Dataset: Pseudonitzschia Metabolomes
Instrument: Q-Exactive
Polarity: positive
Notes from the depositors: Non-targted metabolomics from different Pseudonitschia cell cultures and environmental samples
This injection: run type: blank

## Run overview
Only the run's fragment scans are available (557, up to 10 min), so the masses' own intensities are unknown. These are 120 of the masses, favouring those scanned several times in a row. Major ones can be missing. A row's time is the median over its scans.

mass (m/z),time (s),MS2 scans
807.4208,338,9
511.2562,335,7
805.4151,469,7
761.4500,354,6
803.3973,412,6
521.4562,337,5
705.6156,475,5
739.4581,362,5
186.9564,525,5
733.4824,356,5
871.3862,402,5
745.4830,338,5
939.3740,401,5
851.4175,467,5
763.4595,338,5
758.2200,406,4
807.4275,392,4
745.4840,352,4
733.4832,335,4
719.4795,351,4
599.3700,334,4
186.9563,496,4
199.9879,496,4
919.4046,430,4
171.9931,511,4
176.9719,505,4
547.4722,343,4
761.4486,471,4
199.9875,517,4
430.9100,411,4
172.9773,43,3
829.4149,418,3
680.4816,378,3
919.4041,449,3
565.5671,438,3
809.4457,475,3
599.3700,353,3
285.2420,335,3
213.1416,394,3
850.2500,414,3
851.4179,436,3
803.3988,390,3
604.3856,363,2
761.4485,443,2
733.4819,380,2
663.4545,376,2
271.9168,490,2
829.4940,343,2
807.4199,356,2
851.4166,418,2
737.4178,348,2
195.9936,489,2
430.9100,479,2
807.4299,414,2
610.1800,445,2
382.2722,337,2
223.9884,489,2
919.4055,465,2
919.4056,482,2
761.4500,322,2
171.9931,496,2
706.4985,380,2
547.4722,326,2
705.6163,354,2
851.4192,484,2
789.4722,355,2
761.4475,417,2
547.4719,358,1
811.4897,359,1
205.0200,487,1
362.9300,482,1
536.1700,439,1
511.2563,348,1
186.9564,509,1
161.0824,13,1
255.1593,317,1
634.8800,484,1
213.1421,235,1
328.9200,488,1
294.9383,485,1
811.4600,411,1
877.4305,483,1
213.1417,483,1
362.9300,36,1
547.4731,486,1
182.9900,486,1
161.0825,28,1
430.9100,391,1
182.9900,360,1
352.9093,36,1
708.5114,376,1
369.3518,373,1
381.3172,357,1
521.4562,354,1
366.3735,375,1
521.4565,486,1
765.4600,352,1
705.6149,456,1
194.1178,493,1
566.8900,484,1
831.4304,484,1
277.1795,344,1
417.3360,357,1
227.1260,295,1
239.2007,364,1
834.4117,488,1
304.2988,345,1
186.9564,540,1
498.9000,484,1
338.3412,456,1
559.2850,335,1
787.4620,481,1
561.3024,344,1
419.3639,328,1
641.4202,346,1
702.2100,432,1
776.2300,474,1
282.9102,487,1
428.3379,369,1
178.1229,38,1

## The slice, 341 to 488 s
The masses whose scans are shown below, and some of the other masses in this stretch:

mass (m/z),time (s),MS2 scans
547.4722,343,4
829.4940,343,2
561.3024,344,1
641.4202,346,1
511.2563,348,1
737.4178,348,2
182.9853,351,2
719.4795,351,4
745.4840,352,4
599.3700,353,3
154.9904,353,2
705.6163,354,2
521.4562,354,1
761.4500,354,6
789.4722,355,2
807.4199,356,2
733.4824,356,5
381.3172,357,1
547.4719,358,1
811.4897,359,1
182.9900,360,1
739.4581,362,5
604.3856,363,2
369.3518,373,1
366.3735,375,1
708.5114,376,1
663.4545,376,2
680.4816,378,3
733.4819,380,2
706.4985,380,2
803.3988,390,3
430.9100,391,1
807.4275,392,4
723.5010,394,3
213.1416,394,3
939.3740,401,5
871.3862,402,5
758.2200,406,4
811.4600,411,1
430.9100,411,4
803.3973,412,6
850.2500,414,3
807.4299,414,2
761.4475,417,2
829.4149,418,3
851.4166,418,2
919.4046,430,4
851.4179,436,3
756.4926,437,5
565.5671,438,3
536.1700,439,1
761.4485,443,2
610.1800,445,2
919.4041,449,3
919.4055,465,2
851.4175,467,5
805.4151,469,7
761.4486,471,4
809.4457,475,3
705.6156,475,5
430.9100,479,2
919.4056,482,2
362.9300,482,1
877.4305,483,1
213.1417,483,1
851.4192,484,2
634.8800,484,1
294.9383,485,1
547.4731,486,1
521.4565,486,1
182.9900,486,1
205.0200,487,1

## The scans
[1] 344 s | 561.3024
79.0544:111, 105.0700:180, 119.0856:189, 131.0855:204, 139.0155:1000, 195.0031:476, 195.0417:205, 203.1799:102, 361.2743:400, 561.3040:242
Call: Low-mass fragments fit 131.0855 C10H11+, 119.0856 C9H11+, 105.0700 C8H9+, 79.0544 C6H7+.

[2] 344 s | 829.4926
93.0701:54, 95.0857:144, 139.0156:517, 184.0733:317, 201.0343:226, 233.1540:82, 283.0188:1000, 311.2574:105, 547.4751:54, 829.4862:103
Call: Low-mass fragments fit 95.0857 C7H11+, 93.0701 C7H9+.

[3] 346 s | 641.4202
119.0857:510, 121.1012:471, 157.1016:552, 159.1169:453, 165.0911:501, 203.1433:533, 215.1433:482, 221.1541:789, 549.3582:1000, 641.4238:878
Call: Composition C42H57O5+; not identified further. Likely class: Prenol lipids.
Candidates for C42H58O6 [M+H-H2O]+, with the chance of each:
  Fucoxanthin, CC(=O)OC1CC(C)(C)C(=C=CC(C)=CC=CC(C)=CC=CC=C(C)C=CC=C(C)C(=O)CC23OC2(C)CC(O)CC3(C)C)C(C)(O)C1 (0.23)
  not listed (0.77)
Assigned peaks:
  119.0857: C9H11+
  121.1012: C9H13+
  157.1016: C12H13+
  159.1169: C12H15+
  165.0911: C10H13O2+
  203.1433: C14H19O+
  215.1433: C15H19O+
  221.1541: C14H21O2+
  549.3582: C35H49O5+
  641.4238: precursor

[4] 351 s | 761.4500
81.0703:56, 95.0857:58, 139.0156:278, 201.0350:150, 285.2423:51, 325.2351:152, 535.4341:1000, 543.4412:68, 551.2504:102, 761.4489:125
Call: Tentatively the lipid SQDG 28:0 (C37H70O12S, [M+Na]+). A better scan would help confirm this.
Assigned peaks:
  81.0703: C6H9+
  95.0857: C7H11+
  285.2423: C17H33O3+
  325.2351: C17H34NaO4+
  535.4341: C31H60NaO5+
  543.4412: C35H59O4+
  551.2504: C23H44NaO11S+
  761.4489: precursor

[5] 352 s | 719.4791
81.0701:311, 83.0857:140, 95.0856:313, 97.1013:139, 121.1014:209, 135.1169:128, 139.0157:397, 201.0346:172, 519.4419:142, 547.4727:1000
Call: Low-mass fragments fit 135.1169 C10H15+, 121.1014 C9H13+, 97.1013 C7H13+, 95.0856 C7H11+, 83.0857 C6H11+, 81.0701 C6H9+.

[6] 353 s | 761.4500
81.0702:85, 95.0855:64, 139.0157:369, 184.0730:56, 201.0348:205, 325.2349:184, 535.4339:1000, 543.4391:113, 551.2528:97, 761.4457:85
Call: Tentatively the lipid SQDG 28:0 (C37H70O12S, [M+Na]+). A better scan would help confirm this.
Assigned peaks:
  81.0702: C6H9+
  95.0855: C7H11+
  325.2349: C17H34NaO4+
  535.4339: C31H60NaO5+
  543.4391: C33H60NaO4+
  551.2528: C25H43O11S+
  761.4457: precursor

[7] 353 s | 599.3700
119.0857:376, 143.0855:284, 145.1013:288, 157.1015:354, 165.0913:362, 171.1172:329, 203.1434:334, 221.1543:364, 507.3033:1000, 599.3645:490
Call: Low-mass fragments fit 171.1172 C13H15+, 165.0913 C10H13O2+, 157.1015 C12H13+, 145.1013 C11H13+, 143.0855 C11H11+, 119.0857 C9H11+.

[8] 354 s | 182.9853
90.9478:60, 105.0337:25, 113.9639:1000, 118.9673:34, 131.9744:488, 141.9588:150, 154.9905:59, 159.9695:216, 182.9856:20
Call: Reads as inorganic or metal-containing ion.

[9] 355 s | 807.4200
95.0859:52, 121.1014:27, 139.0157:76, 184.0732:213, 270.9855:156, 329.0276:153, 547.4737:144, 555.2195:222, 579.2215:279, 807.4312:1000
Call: Low-mass fragments fit 121.1014 C9H13+, 95.0859 C7H11+.

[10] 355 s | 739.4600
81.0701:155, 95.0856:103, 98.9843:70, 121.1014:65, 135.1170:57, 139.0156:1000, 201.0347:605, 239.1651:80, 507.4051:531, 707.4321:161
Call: Low-mass fragments fit 135.1170 C10H15+, 121.1014 C9H13+, 95.0856 C7H11+, 81.0701 C6H9+.

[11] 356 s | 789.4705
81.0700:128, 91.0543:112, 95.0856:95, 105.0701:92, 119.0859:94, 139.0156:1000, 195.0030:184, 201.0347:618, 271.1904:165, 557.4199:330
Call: Tentative composition C42H71NaO10P+. Another ion of the same compound would help confirm this.
Assigned peaks:
  81.0700: C6H9+
  91.0543: C7H7+
  95.0856: C7H11+
  105.0701: C8H9+
  119.0859: C9H11+
  195.0030: C3H9NaO6P+
  271.1904: C15H27O4+

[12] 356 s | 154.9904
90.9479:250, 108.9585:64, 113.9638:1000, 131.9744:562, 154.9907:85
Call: Reads as inorganic or metal-containing ion.

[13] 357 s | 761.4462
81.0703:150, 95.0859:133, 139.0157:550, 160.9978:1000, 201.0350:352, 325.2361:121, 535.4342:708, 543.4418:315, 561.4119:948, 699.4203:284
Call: Tentative composition C37H70NaO12S+. A better scan would help confirm this.
Assigned peaks:
  81.0703: C6H9+
  95.0859: C7H11+
  325.2361: C17H34NaO4+
  535.4342: C31H60NaO5+
  543.4418: C35H59O4+

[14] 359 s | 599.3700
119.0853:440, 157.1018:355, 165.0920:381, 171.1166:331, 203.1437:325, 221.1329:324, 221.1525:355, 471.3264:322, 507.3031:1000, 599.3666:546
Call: Low-mass fragments fit 171.1166 C13H15+, 119.0853 C9H11+.

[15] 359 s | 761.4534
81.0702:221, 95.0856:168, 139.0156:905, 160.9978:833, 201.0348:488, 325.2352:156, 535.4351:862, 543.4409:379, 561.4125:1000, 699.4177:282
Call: Low-mass fragments fit 95.0856 C7H11+, 81.0702 C6H9+.

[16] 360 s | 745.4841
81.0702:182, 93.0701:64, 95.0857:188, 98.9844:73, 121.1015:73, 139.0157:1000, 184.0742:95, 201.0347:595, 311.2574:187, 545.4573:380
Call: Low-mass fragments fit 121.1015 C9H13+, 95.0857 C7H11+, 93.0701 C7H9+, 81.0702 C6H9+.

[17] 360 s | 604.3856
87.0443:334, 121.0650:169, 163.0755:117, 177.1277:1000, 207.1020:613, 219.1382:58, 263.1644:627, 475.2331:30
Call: [M+NH4]+ of C34H50O8, probably Cc1cc(CCC(=O)OCCOCCOCCOC(=O)CCc2cc(C)c(O)c(C(C)(C)C)c2)cc(C(C)(C)C)c1O. Likely class: Benzene and substituted derivatives.
Candidates for C34H50O8 [M+NH4]+, with the chance of each:
  Cc1cc(CCC(=O)OCCOCCOCCOC(=O)CCc2cc(C)c(O)c(C(C)(C)C)c2)cc(C(C)(C)C)c1O (0.85)
  not listed (0.15)
Assigned peaks:
  87.0443: C4H7O2+
  121.0650: C8H9O+
  163.0755: C10H11O2+
  177.1277: C12H17O+ (piece *Cc1cc(C)c(O)c(C(C)(C)C)c1)
  207.1020: C12H15O3+
  219.1382: C14H19O2+ (piece *C(=O)CCc1cc(C)c(O)c(C(C)(C)C)c1)
  263.1644: C16H23O3+ (piece *CCOC(=O)CCc1cc(C)c(O)c(C(C)(C)C)c1)

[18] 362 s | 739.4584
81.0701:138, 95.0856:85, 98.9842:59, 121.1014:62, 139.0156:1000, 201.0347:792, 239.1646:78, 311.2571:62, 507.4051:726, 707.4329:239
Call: Precursor loses CH4O to 707.4329. Low-mass fragments fit 121.1014 C9H13+, 95.0856 C7H11+, 81.0701 C6H9+.

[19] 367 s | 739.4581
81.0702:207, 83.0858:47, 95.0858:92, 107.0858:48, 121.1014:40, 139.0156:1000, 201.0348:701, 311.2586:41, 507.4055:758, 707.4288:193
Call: Low-mass fragments fit 95.0858 C7H11+, 81.0702 C6H9+.

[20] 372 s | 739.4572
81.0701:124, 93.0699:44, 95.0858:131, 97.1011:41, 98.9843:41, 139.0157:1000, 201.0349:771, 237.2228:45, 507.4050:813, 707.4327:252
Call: Low-mass fragments fit 95.0858 C7H11+, 81.0701 C6H9+.

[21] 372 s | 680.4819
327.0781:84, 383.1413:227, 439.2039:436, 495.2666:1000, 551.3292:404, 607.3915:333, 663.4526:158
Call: [M+NH4]+ of C42H63O4P, probably Tris(2,4-di-tert-butylphenyl)phosphate, CC(C)(C)c1ccc(OP(=O)(Oc2ccc(C(C)(C)C)cc2C(C)(C)C)Oc2ccc(C(C)(C)C)cc2C(C)(C)C)c(C(C)(C)C)c1. Likely class: Organic phosphoric acids and derivatives.
Candidates for C42H63O4P [M+NH4]+, with the chance of each:
  Tris(2,4-di-tert-butylphenyl)phosphate, CC(C)(C)c1ccc(OP(=O)(Oc2ccc(C(C)(C)C)cc2C(C)(C)C)Oc2ccc(C(C)(C)C)cc2C(C)(C)C)c(C(C)(C)C)c1 (0.84)
  not listed (0.16)
Assigned peaks:
  327.0781: C18H16O4P+
  383.1413: C22H24O4P+
  439.2039: C26H32O4P+
  495.2666: C30H40O4P+
  551.3292: C34H48O4P+
  607.3915: C38H56O4P+
  663.4526: C42H64O4P+

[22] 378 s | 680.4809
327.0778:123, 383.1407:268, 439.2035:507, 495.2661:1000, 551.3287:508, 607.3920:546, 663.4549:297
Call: [M+NH4]+ of C42H63O4P, probably Tris(2,4-di-tert-butylphenyl)phosphate, CC(C)(C)c1ccc(OP(=O)(Oc2ccc(C(C)(C)C)cc2C(C)(C)C)Oc2ccc(C(C)(C)C)cc2C(C)(C)C)c(C(C)(C)C)c1. Likely class: Organic phosphoric acids and derivatives.
Candidates for C42H63O4P [M+NH4]+, with the chance of each:
  Tris(2,4-di-tert-butylphenyl)phosphate, CC(C)(C)c1ccc(OP(=O)(Oc2ccc(C(C)(C)C)cc2C(C)(C)C)Oc2ccc(C(C)(C)C)cc2C(C)(C)C)c(C(C)(C)C)c1 (0.84)
  not listed (0.16)
Assigned peaks:
  327.0778: C18H16O4P+
  383.1407: C22H24O4P+
  439.2035: C26H32O4P+
  495.2661: C30H40O4P+
  551.3287: C34H48O4P+
  607.3920: C38H56O4P+
  663.4549: C42H64O4P+

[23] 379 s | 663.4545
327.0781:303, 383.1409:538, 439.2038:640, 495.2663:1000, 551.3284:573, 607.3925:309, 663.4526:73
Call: Elutes with scan 21, and the two masses fit one molecule, C42H63O4P, as [M+NH4]+ there and [M+H]+ here. Neutral formula C42H63O4P ([M+H]+); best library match Tris(2,4-di-tert-butylphenyl)phosphate, SMILES CC(C)(C)c1ccc(OP(=O)(Oc2ccc(C(C)(C)C)cc2C(C)(C)C)Oc2ccc(C(C)(C)C)cc2C(C)(C)C)c(C(C)(C)C)c1. Stereochemistry is not determined. Compound class: Organic acids and derivatives / Organic phosphoric acids and derivatives.
Assigned peaks:
  383.1409: C22H24O4P+
  439.2038: C26H32O4P+
  495.2663: C30H40O4P+
  551.3284: C34H48O4P+
  607.3925: C38H56O4P+
  663.4526: precursor

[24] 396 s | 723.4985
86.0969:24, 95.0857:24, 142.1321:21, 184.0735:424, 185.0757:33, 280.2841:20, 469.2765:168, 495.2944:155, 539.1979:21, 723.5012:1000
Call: Low-mass fragments fit 95.0857 C7H11+, 86.0969 C5H12N+.

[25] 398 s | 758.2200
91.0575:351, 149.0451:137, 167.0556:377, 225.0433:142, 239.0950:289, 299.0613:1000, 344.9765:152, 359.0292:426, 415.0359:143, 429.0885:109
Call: Reads as siloxane background ion.

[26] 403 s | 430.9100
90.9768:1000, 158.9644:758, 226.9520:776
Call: Reads as salt cluster ion.

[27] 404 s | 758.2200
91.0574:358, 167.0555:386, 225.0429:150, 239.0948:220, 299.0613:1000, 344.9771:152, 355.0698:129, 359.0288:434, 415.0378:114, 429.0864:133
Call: Reads as siloxane background ion.

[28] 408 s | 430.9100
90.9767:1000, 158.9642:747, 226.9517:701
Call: Reads as salt cluster ion.

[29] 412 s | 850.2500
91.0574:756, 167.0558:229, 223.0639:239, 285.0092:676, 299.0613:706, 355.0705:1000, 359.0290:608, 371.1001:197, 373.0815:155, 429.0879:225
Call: Reads as siloxane background ion.

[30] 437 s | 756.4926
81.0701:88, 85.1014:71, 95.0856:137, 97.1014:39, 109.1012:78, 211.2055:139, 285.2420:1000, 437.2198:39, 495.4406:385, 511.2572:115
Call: The fragments point to sulfoquinovosyldiacylglycerol: SQDG 14:0_14:0, C37H70O12S, [M+NH4]+. Branching and the place of the chain on the backbone are not determined.
Assigned peaks:
  81.0701: C6H9+
  85.1014: C6H13+
  95.0856: C7H11+
  109.1012: C8H13+
  211.2055: C14H27O+
  285.2420: C17H33O3+
  495.4406: C31H59O4+
  511.2572: C23H43O10S+

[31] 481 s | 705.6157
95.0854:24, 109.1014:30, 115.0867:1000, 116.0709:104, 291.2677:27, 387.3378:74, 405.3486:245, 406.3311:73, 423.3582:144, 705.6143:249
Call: C43H81N2O5+; most likely C43H80N2O5 as [M+H]+. No structure assigned. Likely class: Carboxylic acids and derivatives.
Candidates for C43H80N2O5 [M+H]+, with the chance of each:
  CCCCCCCCC=CCCCCCCCC(=O)OC(CCCCCCCC=CCCCCCCCC)CC(=O)NC(CCCN)C(=O)O (in silico) (0.19)
  CCCCCCCCC=CCCCCCCCC(=O)OC(C=CCCCCCCCC)CCCCCCCCC(=O)NC(CCCN)C(=O)O (0.06)
  not listed (0.75)
Assigned peaks:
  115.0867: C5H11N2O+
  116.0709: C5H10NO2+
  387.3378: C25H43N2O+
  405.3486: C25H45N2O2+
  406.3311: C25H44NO3+
  423.3582: C25H47N2O3+
  705.6143: precursor

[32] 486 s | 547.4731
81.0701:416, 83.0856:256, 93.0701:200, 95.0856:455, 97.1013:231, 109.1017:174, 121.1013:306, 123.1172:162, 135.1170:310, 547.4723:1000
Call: Composition C35H63O4+; not identified further. Likely class: Glycerolipids.
Assigned peaks:
  81.0701: C6H9+
  83.0856: C6H11+
  93.0701: C7H9+
  95.0856: C7H11+
  97.1013: C7H13+
  109.1017: C8H13+
  121.1013: C9H13+
  123.1172: C9H15+
  135.1170: C10H15+
  547.4723: precursor

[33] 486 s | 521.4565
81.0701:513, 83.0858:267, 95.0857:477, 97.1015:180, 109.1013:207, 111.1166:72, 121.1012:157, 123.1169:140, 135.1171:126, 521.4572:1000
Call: C33H61O4+; most likely C33H62O5 as [M+H-H2O]+. No structure assigned. Likely class: Glycerolipids.
Assigned peaks:
  81.0701: C6H9+
  83.0858: C6H11+
  95.0857: C7H11+
  97.1015: C7H13+
  109.1013: C8H13+
  111.1166: C8H15+
  121.1012: C9H13+
  123.1169: C9H15+
  135.1171: C10H15+
  521.4572: precursor

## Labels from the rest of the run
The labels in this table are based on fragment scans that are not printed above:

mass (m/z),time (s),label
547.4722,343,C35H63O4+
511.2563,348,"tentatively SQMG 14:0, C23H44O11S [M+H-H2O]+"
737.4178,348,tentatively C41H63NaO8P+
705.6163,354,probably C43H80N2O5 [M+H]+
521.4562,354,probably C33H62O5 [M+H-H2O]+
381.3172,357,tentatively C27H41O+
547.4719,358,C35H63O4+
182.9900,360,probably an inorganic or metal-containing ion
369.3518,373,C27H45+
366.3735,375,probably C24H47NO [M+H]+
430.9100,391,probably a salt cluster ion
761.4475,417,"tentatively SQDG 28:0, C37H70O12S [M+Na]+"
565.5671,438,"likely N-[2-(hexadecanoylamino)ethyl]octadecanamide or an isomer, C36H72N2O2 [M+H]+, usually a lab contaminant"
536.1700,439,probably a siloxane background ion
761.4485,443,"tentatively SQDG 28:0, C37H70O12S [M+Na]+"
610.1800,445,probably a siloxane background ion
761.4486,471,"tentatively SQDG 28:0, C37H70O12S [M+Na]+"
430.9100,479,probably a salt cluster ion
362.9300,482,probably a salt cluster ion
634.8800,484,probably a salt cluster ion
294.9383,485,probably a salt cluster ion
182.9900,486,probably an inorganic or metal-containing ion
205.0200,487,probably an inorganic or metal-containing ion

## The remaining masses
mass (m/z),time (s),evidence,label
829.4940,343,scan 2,not assigned
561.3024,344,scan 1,not assigned
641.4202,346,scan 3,C42H57O5+
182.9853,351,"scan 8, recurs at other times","probably an inorganic or metal-containing ion (perhaps background, or a peak's tail)"
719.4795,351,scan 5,not assigned
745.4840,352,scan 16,not assigned
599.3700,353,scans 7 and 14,not assigned
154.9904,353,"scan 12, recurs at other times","probably an inorganic or metal-containing ion (perhaps background, or a peak's tail)"
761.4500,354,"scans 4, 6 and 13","tentatively SQDG 28:0, C37H70O12S [M+Na]+"
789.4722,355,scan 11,tentatively C42H71NaO10P+
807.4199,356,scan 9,not assigned
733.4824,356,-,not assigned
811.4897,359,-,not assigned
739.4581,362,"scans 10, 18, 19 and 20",not assigned
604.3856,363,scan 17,"likely Cc1cc(CCC(=O)OCCOCCOCCOC(=O)CCc2cc(C)c(O)c(C(C)(C)C)c2)cc(C(C)(C)C)c1O, C34H50O8 [M+NH4]+, usually a lab contaminant"
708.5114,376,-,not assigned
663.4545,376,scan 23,"putatively Tris(2,4-di-tert-butylphenyl)phosphate, C42H63O4P [M+H]+, usually a lab contaminant"
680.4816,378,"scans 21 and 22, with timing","probably [M+NH4]+ of the molecule that gives 663.4545 (putatively Tris(2,4-di-tert-butylphenyl)phosphate), usually a lab contaminant"
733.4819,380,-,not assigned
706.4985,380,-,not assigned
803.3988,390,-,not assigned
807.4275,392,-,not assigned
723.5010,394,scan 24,not assigned
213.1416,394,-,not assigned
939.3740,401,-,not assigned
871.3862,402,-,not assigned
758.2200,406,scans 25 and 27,probably a siloxane background ion
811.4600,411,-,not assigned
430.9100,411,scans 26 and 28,probably a salt cluster ion
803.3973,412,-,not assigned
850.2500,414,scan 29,probably a siloxane background ion
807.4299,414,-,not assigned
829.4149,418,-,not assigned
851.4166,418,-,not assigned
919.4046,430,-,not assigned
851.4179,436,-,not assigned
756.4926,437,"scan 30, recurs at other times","SQDG 14:0_14:0, C37H70O12S [M+NH4]+ (perhaps background, or a peak's tail)"
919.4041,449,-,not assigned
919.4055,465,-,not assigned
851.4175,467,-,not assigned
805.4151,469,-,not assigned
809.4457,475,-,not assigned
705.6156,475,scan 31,probably C43H80N2O5 [M+H]+
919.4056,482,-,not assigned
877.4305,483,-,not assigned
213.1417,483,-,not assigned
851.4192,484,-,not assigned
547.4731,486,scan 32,C35H63O4+
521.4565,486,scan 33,probably C33H62O5 [M+H-H2O]+

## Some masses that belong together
- At 376 s, 2 masses probably come from one molecule, putatively Tris(2,4-di-tert-butylphenyl)phosphate (C42H63O4P), usually a lab contaminant: 663.4545 [M+H]+ and 680.4816 [M+NH4]+.